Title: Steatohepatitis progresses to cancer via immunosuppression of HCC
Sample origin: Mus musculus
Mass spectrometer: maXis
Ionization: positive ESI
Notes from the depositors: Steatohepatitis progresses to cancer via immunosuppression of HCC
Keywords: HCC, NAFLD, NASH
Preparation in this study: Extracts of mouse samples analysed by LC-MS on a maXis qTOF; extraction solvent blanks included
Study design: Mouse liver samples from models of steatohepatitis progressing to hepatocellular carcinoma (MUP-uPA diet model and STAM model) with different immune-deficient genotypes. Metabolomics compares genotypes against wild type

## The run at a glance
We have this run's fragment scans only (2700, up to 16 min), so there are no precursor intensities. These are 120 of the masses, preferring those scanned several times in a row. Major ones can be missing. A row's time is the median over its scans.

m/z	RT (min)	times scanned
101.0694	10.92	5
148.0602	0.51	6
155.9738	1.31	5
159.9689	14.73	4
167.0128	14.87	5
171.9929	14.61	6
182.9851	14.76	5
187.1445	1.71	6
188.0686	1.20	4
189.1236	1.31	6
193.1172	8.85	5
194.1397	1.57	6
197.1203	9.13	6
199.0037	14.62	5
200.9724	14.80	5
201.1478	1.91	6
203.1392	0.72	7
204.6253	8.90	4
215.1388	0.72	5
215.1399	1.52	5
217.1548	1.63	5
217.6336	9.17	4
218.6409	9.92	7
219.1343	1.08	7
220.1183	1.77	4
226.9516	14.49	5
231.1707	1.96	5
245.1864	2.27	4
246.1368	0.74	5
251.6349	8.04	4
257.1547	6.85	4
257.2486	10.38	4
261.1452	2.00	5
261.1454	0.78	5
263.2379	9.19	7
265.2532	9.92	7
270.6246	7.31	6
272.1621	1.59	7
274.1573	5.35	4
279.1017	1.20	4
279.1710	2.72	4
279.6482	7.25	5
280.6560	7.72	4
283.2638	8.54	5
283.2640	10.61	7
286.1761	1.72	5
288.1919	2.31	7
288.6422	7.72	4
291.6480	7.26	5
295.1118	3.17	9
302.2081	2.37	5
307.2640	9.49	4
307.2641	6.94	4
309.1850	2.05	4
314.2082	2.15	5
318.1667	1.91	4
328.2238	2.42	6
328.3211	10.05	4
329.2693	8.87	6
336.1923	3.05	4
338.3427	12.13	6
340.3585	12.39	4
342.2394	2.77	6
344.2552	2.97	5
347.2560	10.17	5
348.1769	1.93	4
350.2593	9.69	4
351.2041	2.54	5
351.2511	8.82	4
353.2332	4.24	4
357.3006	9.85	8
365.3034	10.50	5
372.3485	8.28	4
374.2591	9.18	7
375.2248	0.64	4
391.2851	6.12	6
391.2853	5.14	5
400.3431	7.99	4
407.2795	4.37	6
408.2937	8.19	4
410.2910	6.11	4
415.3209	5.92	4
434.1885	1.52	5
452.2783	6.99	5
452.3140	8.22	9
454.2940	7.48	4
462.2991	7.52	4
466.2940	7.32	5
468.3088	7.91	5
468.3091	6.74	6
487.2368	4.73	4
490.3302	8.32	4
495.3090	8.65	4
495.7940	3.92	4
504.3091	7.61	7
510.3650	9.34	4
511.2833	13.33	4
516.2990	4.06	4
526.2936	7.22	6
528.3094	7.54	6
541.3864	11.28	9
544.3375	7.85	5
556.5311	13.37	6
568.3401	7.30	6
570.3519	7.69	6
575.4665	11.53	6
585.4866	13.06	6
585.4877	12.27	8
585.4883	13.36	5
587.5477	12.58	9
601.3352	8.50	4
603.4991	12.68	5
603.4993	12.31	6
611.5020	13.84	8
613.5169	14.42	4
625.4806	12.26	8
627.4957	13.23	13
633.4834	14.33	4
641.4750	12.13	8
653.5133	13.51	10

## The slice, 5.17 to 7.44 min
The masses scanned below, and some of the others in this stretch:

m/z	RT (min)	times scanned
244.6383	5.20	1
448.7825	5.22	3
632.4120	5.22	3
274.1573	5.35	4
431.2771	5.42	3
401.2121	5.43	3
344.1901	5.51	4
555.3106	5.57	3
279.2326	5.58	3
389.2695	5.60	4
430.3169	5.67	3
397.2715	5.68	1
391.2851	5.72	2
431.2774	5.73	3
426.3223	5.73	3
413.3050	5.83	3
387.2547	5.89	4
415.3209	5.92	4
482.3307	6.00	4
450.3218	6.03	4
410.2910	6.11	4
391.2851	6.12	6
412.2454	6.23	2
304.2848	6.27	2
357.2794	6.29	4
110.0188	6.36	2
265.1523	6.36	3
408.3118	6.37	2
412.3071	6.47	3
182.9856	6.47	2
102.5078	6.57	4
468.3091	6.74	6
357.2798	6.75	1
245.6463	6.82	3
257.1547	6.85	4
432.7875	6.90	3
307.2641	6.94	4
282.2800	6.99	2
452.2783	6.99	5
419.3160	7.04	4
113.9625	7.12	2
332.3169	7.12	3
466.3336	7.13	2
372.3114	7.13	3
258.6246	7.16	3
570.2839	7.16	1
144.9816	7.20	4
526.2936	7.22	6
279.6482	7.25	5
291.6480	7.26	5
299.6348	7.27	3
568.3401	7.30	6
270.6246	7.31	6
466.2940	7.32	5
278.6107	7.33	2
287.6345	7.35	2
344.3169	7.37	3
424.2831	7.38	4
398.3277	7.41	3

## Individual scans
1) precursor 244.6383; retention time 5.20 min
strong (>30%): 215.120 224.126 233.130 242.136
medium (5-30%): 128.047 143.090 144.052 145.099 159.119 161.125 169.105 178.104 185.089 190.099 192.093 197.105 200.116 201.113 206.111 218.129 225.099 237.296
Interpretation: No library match. Formula: undetermined.

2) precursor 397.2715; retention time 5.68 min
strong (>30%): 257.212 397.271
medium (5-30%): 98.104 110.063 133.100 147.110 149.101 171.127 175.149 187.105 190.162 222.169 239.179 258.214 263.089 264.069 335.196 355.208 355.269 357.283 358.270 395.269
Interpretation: Composition C24H38NaO3+; not identified further. This ion alone may not settle the call.

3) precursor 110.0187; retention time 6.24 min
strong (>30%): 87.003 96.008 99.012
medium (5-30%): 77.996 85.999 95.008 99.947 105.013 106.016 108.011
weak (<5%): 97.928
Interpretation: Reads as inorganic or metal-containing ion. (p = 0.81)

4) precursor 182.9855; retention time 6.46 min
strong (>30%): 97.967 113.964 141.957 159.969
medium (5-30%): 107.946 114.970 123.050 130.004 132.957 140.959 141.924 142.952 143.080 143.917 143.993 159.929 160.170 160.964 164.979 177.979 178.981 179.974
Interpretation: Reads as inorganic or metal-containing ion. (p = 0.65)

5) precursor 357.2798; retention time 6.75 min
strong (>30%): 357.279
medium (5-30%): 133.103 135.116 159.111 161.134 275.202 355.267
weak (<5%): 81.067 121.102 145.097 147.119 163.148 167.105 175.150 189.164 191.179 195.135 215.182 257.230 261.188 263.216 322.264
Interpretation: Composition C24H37O2+; not identified further.

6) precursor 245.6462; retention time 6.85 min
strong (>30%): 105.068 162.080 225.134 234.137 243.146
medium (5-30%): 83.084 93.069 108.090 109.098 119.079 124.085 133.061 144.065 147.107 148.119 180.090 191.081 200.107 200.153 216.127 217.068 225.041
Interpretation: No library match. Formula: undetermined.

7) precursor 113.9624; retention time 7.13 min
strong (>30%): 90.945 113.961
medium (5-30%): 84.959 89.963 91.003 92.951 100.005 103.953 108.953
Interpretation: Reads as inorganic or metal-containing ion. (p = 0.80)

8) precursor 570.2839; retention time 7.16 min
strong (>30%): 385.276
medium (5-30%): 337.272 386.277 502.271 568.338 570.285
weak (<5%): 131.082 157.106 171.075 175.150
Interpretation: Composition C28H45NO9P+; not identified further. This scan alone may not settle the call.

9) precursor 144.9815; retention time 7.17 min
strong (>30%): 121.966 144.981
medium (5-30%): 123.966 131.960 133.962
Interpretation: Reads as inorganic or metal-containing ion. (p = 0.80)

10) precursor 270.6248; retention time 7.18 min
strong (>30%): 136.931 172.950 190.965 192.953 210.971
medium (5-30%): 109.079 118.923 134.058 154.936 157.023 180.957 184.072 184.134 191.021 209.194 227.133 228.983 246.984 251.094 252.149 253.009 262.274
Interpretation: Reads as inorganic or metal-containing ion. This scan alone may not settle the call. (p = 0.75)

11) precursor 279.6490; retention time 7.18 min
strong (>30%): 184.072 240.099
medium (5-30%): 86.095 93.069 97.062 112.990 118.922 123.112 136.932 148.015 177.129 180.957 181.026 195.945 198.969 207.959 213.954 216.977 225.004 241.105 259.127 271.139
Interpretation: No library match. Formula: undetermined.

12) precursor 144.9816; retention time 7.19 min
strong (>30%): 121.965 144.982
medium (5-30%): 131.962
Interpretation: Reads as inorganic or metal-containing ion. (p = 0.80)

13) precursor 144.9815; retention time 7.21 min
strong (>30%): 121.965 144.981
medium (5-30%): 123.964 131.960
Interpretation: Reads as inorganic or metal-containing ion. (p = 0.80)

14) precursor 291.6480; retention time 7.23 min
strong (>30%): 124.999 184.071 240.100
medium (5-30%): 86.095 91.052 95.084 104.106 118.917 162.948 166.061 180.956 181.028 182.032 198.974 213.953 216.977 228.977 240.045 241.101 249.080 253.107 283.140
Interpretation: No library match. Formula: undetermined.

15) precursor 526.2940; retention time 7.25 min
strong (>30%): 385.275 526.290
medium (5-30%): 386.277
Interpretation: Composition C27H45NO7P+; not identified further. This scan alone may not settle the call.

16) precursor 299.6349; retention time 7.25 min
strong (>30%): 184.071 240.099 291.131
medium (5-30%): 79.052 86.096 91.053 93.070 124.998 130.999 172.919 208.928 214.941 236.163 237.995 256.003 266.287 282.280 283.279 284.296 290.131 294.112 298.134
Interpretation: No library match. Formula: undetermined. By mass alone: 93.070 C7H9+, 86.096 C5H12N+.

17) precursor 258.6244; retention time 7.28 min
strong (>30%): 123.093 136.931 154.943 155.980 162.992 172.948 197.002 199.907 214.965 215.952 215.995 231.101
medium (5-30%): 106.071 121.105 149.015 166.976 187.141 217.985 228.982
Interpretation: Reads as inorganic or metal-containing ion. This scan alone may not settle the call. (p = 0.78)

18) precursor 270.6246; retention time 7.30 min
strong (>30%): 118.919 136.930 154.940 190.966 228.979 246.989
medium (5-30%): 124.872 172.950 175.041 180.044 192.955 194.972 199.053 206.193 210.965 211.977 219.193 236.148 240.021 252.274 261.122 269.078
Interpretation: Reads as inorganic or metal-containing ion. This scan alone may not settle the call. (p = 0.78)

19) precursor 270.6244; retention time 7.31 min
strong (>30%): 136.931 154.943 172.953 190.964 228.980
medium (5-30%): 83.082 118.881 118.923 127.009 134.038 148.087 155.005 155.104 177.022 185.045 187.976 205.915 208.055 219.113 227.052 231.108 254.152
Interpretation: Reads as inorganic or metal-containing ion. This scan alone may not settle the call. (p = 0.78)

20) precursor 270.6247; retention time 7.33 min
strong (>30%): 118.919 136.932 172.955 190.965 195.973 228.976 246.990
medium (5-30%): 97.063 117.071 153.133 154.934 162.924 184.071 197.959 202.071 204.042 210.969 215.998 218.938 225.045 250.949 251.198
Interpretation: Reads as inorganic or metal-containing ion. (p = 0.65)

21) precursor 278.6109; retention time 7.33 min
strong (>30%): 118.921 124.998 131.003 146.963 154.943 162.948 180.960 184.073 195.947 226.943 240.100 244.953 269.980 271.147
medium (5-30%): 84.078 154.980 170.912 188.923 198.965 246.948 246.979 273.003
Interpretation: Reads as inorganic or metal-containing ion. (p = 0.65)

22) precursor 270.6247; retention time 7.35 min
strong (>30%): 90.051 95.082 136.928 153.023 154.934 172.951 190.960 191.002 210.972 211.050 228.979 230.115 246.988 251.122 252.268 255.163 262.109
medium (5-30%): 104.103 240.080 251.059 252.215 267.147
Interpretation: Reads as inorganic or metal-containing ion. This scan alone may not settle the call. (p = 0.74)

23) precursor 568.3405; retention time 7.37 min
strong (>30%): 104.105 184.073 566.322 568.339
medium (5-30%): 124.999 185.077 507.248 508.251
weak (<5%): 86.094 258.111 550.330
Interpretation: Composition C30H51NO7P+; not identified further. This scan alone may not settle the call.

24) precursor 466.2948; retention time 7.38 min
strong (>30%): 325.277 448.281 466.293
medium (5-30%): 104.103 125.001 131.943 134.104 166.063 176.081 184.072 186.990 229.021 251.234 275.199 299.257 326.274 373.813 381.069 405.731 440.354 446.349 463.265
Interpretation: Ion formula probably C22H45NO7P+.

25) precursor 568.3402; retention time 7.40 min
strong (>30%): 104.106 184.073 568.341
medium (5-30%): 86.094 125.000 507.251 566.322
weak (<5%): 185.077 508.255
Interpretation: A weak lead: LPC 22:6, C30H50NO7P, [M+H]+. This scan alone may not settle the call. (p = 0.69).
Peak assignments:
568.341: precursor
184.073: C5H15NO4P+

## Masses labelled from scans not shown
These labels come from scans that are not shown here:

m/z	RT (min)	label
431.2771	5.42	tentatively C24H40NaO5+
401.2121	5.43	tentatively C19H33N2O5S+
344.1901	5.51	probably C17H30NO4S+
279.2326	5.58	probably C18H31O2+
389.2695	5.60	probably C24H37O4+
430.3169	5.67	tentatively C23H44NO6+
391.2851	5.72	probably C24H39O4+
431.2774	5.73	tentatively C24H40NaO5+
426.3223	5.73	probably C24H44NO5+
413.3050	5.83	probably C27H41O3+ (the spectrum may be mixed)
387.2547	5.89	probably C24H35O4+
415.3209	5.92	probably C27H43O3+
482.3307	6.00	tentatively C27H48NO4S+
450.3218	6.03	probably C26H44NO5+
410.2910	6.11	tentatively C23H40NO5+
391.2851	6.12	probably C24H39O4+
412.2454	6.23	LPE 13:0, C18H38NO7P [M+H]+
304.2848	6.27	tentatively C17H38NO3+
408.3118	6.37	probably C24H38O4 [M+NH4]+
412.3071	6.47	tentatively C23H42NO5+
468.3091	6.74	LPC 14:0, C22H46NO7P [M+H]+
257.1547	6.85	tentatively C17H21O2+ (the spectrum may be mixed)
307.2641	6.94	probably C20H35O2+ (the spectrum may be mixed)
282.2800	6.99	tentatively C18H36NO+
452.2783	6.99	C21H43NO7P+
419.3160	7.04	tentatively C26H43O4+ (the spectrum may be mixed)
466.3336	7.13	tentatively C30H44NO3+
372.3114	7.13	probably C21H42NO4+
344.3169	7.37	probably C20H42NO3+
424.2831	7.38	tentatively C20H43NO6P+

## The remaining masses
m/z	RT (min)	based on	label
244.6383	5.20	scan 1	no label
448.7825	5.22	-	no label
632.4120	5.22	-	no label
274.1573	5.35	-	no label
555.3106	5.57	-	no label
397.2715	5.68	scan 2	probably C24H38NaO3+
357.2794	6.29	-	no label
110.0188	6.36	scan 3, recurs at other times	probably an inorganic or metal-containing ion (perhaps background, or a peak's tail)
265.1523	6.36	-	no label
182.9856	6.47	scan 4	probably an inorganic or metal-containing ion
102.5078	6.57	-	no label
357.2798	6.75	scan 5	probably C24H37O2+
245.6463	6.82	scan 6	no label
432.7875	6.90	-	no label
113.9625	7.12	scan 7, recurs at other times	probably an inorganic or metal-containing ion (perhaps background, or a peak's tail)
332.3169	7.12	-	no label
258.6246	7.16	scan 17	probably an inorganic or metal-containing ion
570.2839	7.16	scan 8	probably C28H45NO9P+
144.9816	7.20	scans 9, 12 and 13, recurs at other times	probably an inorganic or metal-containing ion (perhaps background, or a peak's tail)
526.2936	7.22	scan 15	probably C27H45NO7P+
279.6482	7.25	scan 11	no label
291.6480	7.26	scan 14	no label
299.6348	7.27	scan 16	no label
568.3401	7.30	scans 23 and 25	tentatively LPC 22:6, C30H50NO7P [M+H]+
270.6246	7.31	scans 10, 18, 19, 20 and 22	probably an inorganic or metal-containing ion
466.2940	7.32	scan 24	tentatively C22H45NO7P+
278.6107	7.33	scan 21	probably an inorganic or metal-containing ion
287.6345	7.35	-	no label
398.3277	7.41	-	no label